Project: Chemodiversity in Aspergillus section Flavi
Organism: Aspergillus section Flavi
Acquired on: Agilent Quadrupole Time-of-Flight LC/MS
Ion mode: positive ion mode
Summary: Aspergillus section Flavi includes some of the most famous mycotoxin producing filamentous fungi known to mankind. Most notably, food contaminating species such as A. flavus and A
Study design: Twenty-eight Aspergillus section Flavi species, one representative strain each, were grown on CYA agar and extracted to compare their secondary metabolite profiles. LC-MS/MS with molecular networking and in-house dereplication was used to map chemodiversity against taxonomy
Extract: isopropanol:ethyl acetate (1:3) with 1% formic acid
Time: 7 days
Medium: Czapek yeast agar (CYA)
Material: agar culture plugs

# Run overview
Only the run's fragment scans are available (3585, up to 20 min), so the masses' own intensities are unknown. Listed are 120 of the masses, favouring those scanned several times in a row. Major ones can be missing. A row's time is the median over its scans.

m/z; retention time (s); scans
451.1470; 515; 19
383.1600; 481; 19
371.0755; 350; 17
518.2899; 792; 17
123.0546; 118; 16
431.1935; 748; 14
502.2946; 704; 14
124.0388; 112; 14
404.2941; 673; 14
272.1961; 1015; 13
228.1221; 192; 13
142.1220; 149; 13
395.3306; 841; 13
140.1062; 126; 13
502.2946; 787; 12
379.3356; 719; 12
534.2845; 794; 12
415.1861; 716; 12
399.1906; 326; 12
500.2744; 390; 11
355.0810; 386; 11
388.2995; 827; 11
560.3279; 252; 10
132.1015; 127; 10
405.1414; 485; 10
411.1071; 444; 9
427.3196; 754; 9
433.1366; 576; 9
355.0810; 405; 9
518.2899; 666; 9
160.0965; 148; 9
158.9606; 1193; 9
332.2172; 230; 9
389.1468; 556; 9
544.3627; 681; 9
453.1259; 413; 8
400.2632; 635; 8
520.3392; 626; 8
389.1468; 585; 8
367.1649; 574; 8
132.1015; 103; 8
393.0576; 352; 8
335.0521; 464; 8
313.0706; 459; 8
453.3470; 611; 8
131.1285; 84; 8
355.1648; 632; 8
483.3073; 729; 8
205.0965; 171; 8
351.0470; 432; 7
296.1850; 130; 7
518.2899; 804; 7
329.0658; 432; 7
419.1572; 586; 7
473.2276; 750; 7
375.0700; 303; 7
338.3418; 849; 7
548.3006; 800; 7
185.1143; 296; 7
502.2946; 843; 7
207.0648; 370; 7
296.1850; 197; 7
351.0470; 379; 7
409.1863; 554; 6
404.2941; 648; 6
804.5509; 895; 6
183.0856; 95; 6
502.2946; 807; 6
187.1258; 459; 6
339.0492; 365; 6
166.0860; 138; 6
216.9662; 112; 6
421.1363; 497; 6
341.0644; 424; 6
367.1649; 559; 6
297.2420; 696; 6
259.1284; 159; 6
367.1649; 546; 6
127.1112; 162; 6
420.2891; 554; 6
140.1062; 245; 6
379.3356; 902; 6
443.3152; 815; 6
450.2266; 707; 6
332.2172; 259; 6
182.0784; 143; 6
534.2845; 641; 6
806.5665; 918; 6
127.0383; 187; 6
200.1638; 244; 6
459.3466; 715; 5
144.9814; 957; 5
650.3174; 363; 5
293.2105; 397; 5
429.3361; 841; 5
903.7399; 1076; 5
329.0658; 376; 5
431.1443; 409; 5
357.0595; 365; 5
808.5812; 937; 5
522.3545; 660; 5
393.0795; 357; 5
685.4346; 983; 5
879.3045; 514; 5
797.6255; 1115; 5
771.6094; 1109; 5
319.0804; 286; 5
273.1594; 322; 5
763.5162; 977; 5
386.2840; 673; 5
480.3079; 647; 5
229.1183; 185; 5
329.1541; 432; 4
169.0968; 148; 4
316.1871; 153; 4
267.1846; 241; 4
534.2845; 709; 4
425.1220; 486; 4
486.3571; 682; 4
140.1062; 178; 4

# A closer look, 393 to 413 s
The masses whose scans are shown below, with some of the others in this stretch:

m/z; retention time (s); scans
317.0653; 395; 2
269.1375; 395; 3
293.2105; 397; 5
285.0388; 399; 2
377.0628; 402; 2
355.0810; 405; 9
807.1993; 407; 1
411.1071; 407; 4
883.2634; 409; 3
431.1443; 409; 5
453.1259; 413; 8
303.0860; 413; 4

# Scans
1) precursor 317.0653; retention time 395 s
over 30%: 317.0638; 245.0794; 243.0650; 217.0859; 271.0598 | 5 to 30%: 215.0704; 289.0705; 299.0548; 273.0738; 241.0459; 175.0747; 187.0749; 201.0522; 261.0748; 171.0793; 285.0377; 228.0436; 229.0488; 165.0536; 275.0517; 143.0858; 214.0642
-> Ion formula C16H13O7+; adduct and structure open. (p = 1.00).
Fragment ions:
317.0638 C16H13O7+ (precursor)
299.0548 C16H11O6+ loss of H2O
289.0705 C15H13O6+ loss of CO
285.0377 C15H9O6+ loss of CH4O
273.0738 C15H13O5+ loss of CO2
271.0598 C15H11O5+ loss of CH2O2
261.0748 C14H13O5+ loss of C2O2
245.0794 C14H13O4+ loss of C2O3
243.0650 C14H11O4+ loss of C2H2O3
229.0488 C13H9O4+ loss of C3H4O3
217.0859 C13H13O3+ loss of C3O4
215.0704 C13H11O3+
187.0749 C12H11O2+
171.0793 C12H11O+
165.0536 C9H9O3+

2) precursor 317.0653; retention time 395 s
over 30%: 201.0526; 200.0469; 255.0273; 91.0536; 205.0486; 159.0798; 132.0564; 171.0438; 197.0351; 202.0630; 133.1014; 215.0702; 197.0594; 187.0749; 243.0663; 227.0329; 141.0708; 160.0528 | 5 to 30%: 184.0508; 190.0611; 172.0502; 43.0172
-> Precursor loses C2H2O3 to 243.0663. Low-mass fragments fit 133.1014 C10H13+, 91.0536 C7H7+, 43.0172 C2H3O+. Possible markers: 91.0536 (benzyl or tropylium).

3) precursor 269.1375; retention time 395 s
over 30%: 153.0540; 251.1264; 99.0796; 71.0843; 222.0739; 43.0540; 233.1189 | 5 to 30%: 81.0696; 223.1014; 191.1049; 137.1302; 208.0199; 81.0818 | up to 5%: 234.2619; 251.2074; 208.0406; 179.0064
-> Tentative composition C14H21O5+. (p = 0.79).
Fragment ions:
251.1264 C14H19O4+ loss of H2O
191.1049 C12H15O2+ loss of C2H6O3
153.0540 C8H9O3+
99.0796 C6H11O+
81.0696 C6H9+
71.0843 C5H11+
43.0540 C3H7+

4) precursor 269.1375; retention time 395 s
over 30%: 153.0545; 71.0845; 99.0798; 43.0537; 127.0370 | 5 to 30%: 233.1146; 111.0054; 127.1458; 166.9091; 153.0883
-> Tentative composition C14H21O5+. (p = 0.70).
Fragment ions:
153.0545 C8H9O3+
99.0798 C6H11O+
71.0845 C5H11+
43.0537 C3H7+

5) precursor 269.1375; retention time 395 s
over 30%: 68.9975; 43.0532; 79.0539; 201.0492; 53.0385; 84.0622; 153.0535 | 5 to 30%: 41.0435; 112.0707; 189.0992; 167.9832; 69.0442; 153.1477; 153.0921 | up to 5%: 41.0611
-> Tentative composition C14H21O5+. (p = 0.60).
Fragment ions:
153.0535 C8H9O3+
79.0539 C6H7+
68.9975 C3HO2+
53.0385 C4H5+
43.0532 C3H7+

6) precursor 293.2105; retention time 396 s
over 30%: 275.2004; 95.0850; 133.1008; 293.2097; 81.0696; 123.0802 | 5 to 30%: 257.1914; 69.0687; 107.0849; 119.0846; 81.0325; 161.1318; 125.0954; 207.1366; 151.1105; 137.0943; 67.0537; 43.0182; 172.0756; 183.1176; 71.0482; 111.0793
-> Ion formula C18H29O3+; adduct and structure open. (p = 1.00).
Fragment ions:
293.2097 C18H29O3+ (precursor)
275.2004 C18H27O2+ loss of H2O
207.1366 C13H19O2+ loss of C5H10O
161.1318 C12H17+
151.1105 C10H15O+
133.1008 C10H13+
125.0954 C8H13O+
123.0802 C8H11O+
119.0846 C9H11+
111.0793 C7H11O+
107.0849 C8H11+
95.0850 C7H11+
81.0696 C6H9+
81.0325 C5H5O+
71.0482 C4H7O+
69.0687 C5H9+
67.0537 C5H7+
43.0182 C2H3O+

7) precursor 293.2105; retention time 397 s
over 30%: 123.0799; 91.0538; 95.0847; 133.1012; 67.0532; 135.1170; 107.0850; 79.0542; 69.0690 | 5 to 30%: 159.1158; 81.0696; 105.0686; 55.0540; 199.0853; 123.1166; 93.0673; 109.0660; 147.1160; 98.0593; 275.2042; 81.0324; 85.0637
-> Ion formula C18H29O3+; adduct and structure open. (p = 1.00).
Fragment ions:
159.1158 C12H15+
147.1160 C11H15+
135.1170 C10H15+
133.1012 C10H13+
123.1166 C9H15+
123.0799 C8H11O+
107.0850 C8H11+
105.0686 C8H9+
95.0847 C7H11+
91.0538 C7H7+
85.0637 C5H9O+
81.0696 C6H9+
81.0324 C5H5O+
79.0542 C6H7+
69.0690 C5H9+
67.0532 C5H7+
55.0540 C4H7+

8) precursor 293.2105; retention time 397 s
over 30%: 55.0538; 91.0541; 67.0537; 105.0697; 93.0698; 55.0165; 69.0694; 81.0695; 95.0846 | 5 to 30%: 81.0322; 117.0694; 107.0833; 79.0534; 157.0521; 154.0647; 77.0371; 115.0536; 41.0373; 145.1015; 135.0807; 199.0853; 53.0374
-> Ion formula C18H29O3+; adduct and structure open. (p = 1.00).
Fragment ions:
145.1015 C11H13+
135.0807 C9H11O+
117.0694 C9H9+
115.0536 C9H7+
105.0697 C8H9+
95.0846 C7H11+
93.0698 C7H9+
91.0541 C7H7+
81.0695 C6H9+
81.0322 C5H5O+
79.0534 C6H7+
69.0694 C5H9+
67.0537 C5H7+
55.0538 C4H7+
53.0374 C4H5+

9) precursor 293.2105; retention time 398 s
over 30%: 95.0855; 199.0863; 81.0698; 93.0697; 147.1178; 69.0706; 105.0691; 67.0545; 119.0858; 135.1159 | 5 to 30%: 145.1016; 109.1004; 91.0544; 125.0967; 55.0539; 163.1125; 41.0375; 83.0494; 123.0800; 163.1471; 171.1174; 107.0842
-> Likely formula C18H28O3 ([M+H]+, ion C18H29O3+). (p = 0.87).
Fragment ions:
163.1471 C12H19+
145.1016 C11H13+
135.1159 C10H15+
125.0967 C8H13O+
123.0800 C8H11O+
119.0858 C9H11+
109.1004 C8H13+
107.0842 C8H11+
105.0691 C8H9+
95.0855 C7H11+
93.0697 C7H9+
91.0544 C7H7+
83.0494 C5H7O+
81.0698 C6H9+
69.0706 C5H9+
67.0545 C5H7+
55.0539 C4H7+
41.0375 C3H5+

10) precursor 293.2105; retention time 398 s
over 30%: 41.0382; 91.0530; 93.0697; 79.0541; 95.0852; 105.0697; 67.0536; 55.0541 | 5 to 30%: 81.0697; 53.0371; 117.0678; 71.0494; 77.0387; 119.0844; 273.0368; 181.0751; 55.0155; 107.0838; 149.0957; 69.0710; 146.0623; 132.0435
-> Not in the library, but it fragments like Oxandrolone (CC12COC(=O)CC1CCC1C2CCC2(C)C1CCC2(C)O) offset by -14.0157 = -CH2. 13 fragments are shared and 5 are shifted. Formula C18H28O3, [M+H]+. The scaffold is a hypothesis.
Fragment ions:
119.0844 C9H11+
105.0697 C8H9+
95.0852 C7H11+
93.0697 C7H9+
91.0530 C7H7+
81.0697 C6H9+
79.0541 C6H7+
77.0387 C6H5+
71.0494 C4H7O+
67.0536 C5H7+
55.0541 C4H7+
41.0382 C3H5+

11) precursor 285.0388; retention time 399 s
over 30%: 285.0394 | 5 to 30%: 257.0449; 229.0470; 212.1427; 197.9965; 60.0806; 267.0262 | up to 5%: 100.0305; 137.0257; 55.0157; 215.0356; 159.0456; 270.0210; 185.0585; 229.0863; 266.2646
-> Tentative composition C15H9O6+.

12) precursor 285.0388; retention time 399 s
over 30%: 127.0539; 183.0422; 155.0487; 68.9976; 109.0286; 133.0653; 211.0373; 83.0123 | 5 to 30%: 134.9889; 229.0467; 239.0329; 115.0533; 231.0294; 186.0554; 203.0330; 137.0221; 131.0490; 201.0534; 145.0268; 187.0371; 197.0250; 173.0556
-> Ion formula C15H9O6+; adduct and structure open. (p = 0.99).
Fragment ions:
231.0294 C12H7O5+ loss of C3H2O
211.0373 C13H7O3+ loss of C2H2O3
203.0330 C11H7O4+ loss of C4H2O2
201.0534 C12H9O3+ loss of C3O3
187.0371 C11H7O3+ loss of C4H2O3
183.0422 C12H7O2+
155.0487 C11H7O+
145.0268 C9H5O2+
137.0221 C7H5O3+
83.0123 C4H3O2+
68.9976 C3HO2+

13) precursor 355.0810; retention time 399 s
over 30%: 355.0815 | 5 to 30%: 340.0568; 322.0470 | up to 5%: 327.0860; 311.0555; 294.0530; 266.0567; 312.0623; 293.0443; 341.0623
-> Likely formula C19H14O7 ([M+H]+, ion C19H15O7+). (p = 0.97).
Ranked candidates for C19H14O7 [M+H]+:
COc1c2c(c3oc4cccc(O)c4c(=O)c3c1OC)C1C=COC1O2: 16%
COc1ccc(O)c2c(=O)c3c(OC)c4c(cc3oc12)C1C=COC1O4: 7%
COc1cccc2oc3c4c(c(O)c(OC)c3c(=O)c12)OC1OC=CC41 (in silico): 6%
COc1c(O)ccc2oc3c4c(cc(OC)c3c(=O)c12)OC1OC=CC41 (in silico): 4%
other: 67%
Fragment ions:
355.0815 C19H15O7+ (precursor)
340.0568 C18H12O7+•
327.0860 C18H15O6+ loss of CO
322.0470 C18H10O6+•
311.0555 C17H11O6+ loss of C2H4O
294.0530 C17H10O5+•

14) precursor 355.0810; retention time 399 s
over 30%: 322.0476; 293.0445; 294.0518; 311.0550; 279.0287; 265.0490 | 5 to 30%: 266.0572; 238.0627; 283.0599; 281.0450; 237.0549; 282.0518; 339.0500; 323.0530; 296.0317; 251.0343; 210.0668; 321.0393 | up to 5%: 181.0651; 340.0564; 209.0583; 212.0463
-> Likely formula C19H14O7 ([M+H]+, ion C19H15O7+). (p = 0.99).
Fragment ions:
339.0500 C18H11O7+ loss of CH4
322.0476 C18H10O6+•
311.0550 C17H11O6+ loss of C2H4O
294.0518 C17H10O5+•
293.0445 C17H9O5+ loss of C2H6O2
283.0599 C16H11O5+ loss of C3H4O2
281.0450 C16H9O5+ loss of C3H6O2
266.0572 C16H10O4+•
265.0490 C16H9O4+ loss of C3H6O3
238.0627 C15H10O3+•
237.0549 C15H9O3+
181.0651 C13H9O+

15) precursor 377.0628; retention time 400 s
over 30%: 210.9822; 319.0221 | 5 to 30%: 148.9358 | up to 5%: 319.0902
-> Comes out with scan 13, and together they fit one molecule, C19H14O7, as [M+H]+ there and [M+Na]+ here. So this ion is probably C19H14NaO7+.

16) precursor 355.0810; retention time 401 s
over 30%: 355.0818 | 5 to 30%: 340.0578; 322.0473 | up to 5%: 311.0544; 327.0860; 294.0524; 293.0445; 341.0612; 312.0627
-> Likely formula C19H14O7 ([M+H]+, ion C19H15O7+). (p = 0.97).
Ranked candidates for C19H14O7 [M+H]+:
COc1c2c(c3oc4cccc(O)c4c(=O)c3c1OC)C1C=COC1O2: 16%
COc1ccc(O)c2c(=O)c3c(OC)c4c(cc3oc12)C1C=COC1O4: 7%
COc1cccc2oc3c4c(c(O)c(OC)c3c(=O)c12)OC1OC=CC41 (in silico): 6%
COc1c(O)ccc2oc3c4c(cc(OC)c3c(=O)c12)OC1OC=CC41 (in silico): 4%
other: 67%
Fragment ions:
355.0818 C19H15O7+ (precursor)
340.0578 C18H12O7+•
327.0860 C18H15O6+ loss of CO
322.0473 C18H10O6+•
311.0544 C17H11O6+ loss of C2H4O
293.0445 C17H9O5+ loss of C2H6O2

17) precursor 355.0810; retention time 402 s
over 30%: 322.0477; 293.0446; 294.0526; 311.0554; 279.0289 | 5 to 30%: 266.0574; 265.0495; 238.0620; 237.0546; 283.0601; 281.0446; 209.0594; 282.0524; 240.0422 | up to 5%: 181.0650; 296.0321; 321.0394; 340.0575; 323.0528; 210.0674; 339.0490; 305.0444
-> Likely formula C19H14O7 ([M+H]+, ion C19H15O7+). (p = 0.99).
Fragment ions:
322.0477 C18H10O6+•
311.0554 C17H11O6+ loss of C2H4O
294.0526 C17H10O5+•
293.0446 C17H9O5+ loss of C2H6O2
283.0601 C16H11O5+ loss of C3H4O2
281.0446 C16H9O5+ loss of C3H6O2
266.0574 C16H10O4+•
265.0495 C16H9O4+ loss of C3H6O3
238.0620 C15H10O3+•
237.0546 C15H9O3+
209.0594 C14H9O2+
181.0650 C13H9O+

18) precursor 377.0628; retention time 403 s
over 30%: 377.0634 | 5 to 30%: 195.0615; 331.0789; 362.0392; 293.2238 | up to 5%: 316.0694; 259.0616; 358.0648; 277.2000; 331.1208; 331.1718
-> Comes out with scan 13, and the two masses fit one molecule, C19H14O7, as [M+H]+ there and [M+Na]+ here. That would make the ion C19H14NaO7+.

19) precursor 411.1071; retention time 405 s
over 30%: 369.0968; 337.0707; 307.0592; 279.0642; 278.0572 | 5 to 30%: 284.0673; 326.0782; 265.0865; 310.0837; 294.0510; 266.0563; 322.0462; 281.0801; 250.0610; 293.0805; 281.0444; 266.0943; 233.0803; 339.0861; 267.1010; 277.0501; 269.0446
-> Tentatively Desertorin A, COc1cc(=O)oc2cc(O)c(-c3c(O)cc(C)c4c(OC)cc(=O)oc34)c(C)c12 or a related isomer (C22H18O8, [M+H]+). (p = 0.50).
Fragment ions:
369.0968 C20H17O7+ loss of C2H2O
339.0861 C19H15O6+ loss of C3H4O2
337.0707 C19H13O6+ loss of C3H6O2
326.0782 C18H14O6+•
322.0462 C18H10O6+•
310.0837 C18H14O5+•
307.0592 C18H11O5+
294.0510 C17H10O5+•
293.0805 C18H13O4+
284.0673 C16H12O5+•
281.0801 C17H13O4+
281.0444 C16H9O5+
279.0642 C17H11O4+
278.0572 C17H10O4+•
277.0501 C17H9O4+
269.0446 C15H9O5+
267.1010 C17H15O3+
266.0943 C17H14O3+•
266.0563 C16H10O4+•
265.0865 C17H13O3+
250.0610 C16H10O3+•
233.0803 C13H13O4+

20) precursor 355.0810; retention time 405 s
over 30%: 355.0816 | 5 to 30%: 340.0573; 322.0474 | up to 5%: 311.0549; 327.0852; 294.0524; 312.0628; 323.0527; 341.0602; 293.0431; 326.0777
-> Likely formula C19H14O7 ([M+H]+, ion C19H15O7+). (p = 0.97).
Ranked candidates for C19H14O7 [M+H]+:
COc1c2c(c3oc4cccc(O)c4c(=O)c3c1OC)C1C=COC1O2: 16%
COc1ccc(O)c2c(=O)c3c(OC)c4c(cc3oc12)C1C=COC1O4: 7%
COc1cccc2oc3c4c(c(O)c(OC)c3c(=O)c12)OC1OC=CC41 (in silico): 6%
COc1c(O)ccc2oc3c4c(cc(OC)c3c(=O)c12)OC1OC=CC41 (in silico): 4%
other: 67%
Fragment ions:
355.0816 C19H15O7+ (precursor)
340.0573 C18H12O7+•
327.0852 C18H15O6+ loss of CO
322.0474 C18H10O6+•
311.0549 C17H11O6+ loss of C2H4O

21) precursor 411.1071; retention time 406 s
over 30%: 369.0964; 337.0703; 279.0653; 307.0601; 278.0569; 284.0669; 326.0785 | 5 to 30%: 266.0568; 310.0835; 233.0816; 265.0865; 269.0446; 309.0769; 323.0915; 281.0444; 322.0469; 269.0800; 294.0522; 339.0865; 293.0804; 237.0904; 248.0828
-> Tentatively Desertorin A, COc1cc(=O)oc2cc(O)c(-c3c(O)cc(C)c4c(OC)cc(=O)oc34)c(C)c12 or a related isomer (C22H18O8, [M+H]+). (p = 0.50).
Fragment ions:
369.0964 C20H17O7+ loss of C2H2O
339.0865 C19H15O6+ loss of C3H4O2
337.0703 C19H13O6+ loss of C3H6O2
326.0785 C18H14O6+•
323.0915 C19H15O5+ loss of C3H4O3
322.0469 C18H10O6+•
310.0835 C18H14O5+•
309.0769 C18H13O5+
307.0601 C18H11O5+
294.0522 C17H10O5+•
293.0804 C18H13O4+
284.0669 C16H12O5+•
281.0444 C16H9O5+
279.0653 C17H11O4+
278.0569 C17H10O4+•
269.0800 C16H13O4+
269.0446 C15H9O5+
266.0568 C16H10O4+•
265.0865 C17H13O3+
237.0904 C16H13O2+
233.0816 C13H13O4+

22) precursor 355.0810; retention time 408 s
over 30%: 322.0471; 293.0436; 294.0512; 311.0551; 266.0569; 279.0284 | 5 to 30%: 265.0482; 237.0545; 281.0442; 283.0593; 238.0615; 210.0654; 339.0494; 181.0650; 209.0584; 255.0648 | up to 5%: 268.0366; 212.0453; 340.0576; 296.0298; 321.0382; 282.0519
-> Likely formula C19H14O7 ([M+H]+, ion C19H15O7+). (p = 0.98).
Fragment ions:
339.0494 C18H11O7+ loss of CH4
322.0471 C18H10O6+•
311.0551 C17H11O6+ loss of C2H4O
294.0512 C17H10O5+•
293.0436 C17H9O5+ loss of C2H6O2
283.0593 C16H11O5+ loss of C3H4O2
281.0442 C16H9O5+ loss of C3H6O2
266.0569 C16H10O4+•
265.0482 C16H9O4+ loss of C3H6O3
255.0648 C15H11O4+
238.0615 C15H10O3+•
237.0545 C15H9O3+
209.0584 C14H9O2+
181.0650 C13H9O+

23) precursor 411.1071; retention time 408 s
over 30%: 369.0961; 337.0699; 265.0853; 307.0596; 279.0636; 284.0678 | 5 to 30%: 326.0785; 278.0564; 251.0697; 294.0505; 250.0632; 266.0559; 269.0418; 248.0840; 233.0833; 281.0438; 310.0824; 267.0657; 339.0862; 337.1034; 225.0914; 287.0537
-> Likely formula C22H18O8 ([M+H]+, ion C22H19O8+). (p = 0.91).
Fragment ions:
369.0961 C20H17O7+ loss of C2H2O
339.0862 C19H15O6+ loss of C3H4O2
337.0699 C19H13O6+ loss of C3H6O2
326.0785 C18H14O6+•
310.0824 C18H14O5+•
307.0596 C18H11O5+
294.0505 C17H10O5+•
287.0537 C15H11O6+
284.0678 C16H12O5+•
281.0438 C16H9O5+
279.0636 C17H11O4+
278.0564 C17H10O4+•
269.0418 C15H9O5+
267.0657 C16H11O4+
266.0559 C16H10O4+•
265.0853 C17H13O3+
251.0697 C16H11O3+
250.0632 C16H10O3+•
248.0840 C17H12O2+•
225.0914 C15H13O2+

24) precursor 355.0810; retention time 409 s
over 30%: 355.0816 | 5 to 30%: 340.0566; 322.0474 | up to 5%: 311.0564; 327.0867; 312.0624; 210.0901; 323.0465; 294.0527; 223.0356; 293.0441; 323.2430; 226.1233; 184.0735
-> Likely formula C19H14O7 ([M+H]+, ion C19H15O7+). (p = 0.97).
Ranked candidates for C19H14O7 [M+H]+:
COc1c2c(c3oc4cccc(O)c4c(=O)c3c1OC)C1C=COC1O2: 16%
COc1ccc(O)c2c(=O)c3c(OC)c4c(cc3oc12)C1C=COC1O4: 7%
COc1cccc2oc3c4c(c(O)c(OC)c3c(=O)c12)OC1OC=CC41 (in silico): 6%
COc1c(O)ccc2oc3c4c(cc(OC)c3c(=O)c12)OC1OC=CC41 (in silico): 4%
other: 67%
Fragment ions:
355.0816 C19H15O7+ (precursor)
340.0566 C18H12O7+•
327.0867 C18H15O6+ loss of CO
322.0474 C18H10O6+•

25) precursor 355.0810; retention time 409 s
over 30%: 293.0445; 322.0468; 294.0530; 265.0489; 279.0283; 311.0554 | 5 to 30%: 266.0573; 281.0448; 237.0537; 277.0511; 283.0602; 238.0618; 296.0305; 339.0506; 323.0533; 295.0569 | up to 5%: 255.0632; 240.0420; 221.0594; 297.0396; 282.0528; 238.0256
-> Likely formula C19H14O7 ([M+H]+, ion C19H15O7+). (p = 0.98).
Fragment ions:
339.0506 C18H11O7+ loss of CH4
323.0533 C18H11O6+ loss of CH4O
322.0468 C18H10O6+•
311.0554 C17H11O6+ loss of C2H4O
297.0396 C16H9O6+ loss of C3H6O
294.0530 C17H10O5+•
293.0445 C17H9O5+ loss of C2H6O2
283.0602 C16H11O5+ loss of C3H4O2
281.0448 C16H9O5+ loss of C3H6O2
266.0573 C16H10O4+•
265.0489 C16H9O4+ loss of C3H6O3
255.0632 C15H11O4+
238.0618 C15H10O3+•
237.0537 C15H9O3+
221.0594 C15H9O2+

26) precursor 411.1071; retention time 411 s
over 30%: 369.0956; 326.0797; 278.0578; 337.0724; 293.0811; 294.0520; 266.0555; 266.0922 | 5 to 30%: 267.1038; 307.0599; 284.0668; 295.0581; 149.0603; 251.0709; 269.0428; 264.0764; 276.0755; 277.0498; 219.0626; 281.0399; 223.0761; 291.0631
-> Likely formula C22H18O8 ([M+H]+, ion C22H19O8+). (p = 0.82).
Ranked candidates for C22H18O8 [M+H]+:
Isokotanin C, COc1cc(=O)oc2cc(O)c(-c3c(O)cc4oc(=O)cc(OC)c4c3C)c(C)c12: 14%
Desertorin A, COc1cc(=O)oc2cc(O)c(-c3c(O)cc(C)c4c(OC)cc(=O)oc34)c(C)c12: 4%
other: 82%
Fragment ions:
369.0956 C20H17O7+ loss of C2H2O
326.0797 C18H14O6+•
307.0599 C18H11O5+
295.0581 C17H11O5+
294.0520 C17H10O5+•
293.0811 C18H13O4+
291.0631 C18H11O4+
284.0668 C16H12O5+•
278.0578 C17H10O4+•
277.0498 C17H9O4+
276.0755 C18H12O3+•
269.0428 C15H9O5+
266.0922 C17H14O3+•
266.0555 C16H10O4+•
264.0764 C17H12O3+•
251.0709 C16H11O3+
223.0761 C15H11O2+
149.0603 C9H9O2+

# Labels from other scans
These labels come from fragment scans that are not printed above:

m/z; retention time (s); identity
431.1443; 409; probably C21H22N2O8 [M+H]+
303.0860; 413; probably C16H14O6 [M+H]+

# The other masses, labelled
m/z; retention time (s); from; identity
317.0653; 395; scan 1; C16H13O7+
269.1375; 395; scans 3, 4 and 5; tentatively C14H21O5+
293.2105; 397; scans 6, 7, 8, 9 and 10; probably C18H28O3 [M+H]+
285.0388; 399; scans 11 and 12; tentatively C15H9O6+
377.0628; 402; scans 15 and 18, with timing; probably [M+Na]+ of the molecule that gives 355.0810 (C19H14O7)
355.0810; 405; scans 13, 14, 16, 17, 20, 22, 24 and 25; probably C19H14O7 [M+H]+
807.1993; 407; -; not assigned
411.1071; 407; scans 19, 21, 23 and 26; tentatively Desertorin A or an isomer, C22H18O8 [M+H]+
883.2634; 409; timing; probably [2M+Na]+ of the molecule that gives 431.1443 (C21H22N2O8)
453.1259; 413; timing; probably [M+Na]+ of the molecule that gives 431.1443 (C21H22N2O8)

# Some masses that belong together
- At 405 s, 2 masses probably come from one molecule, C19H14O7: 355.0810 [M+H]+ and 377.0628 [M+Na]+.
- At 409 s, 3 masses probably come from one molecule, C21H22N2O8: 431.1443 [M+H]+, 453.1259 [M+Na]+ and 883.2634 [2M+Na]+.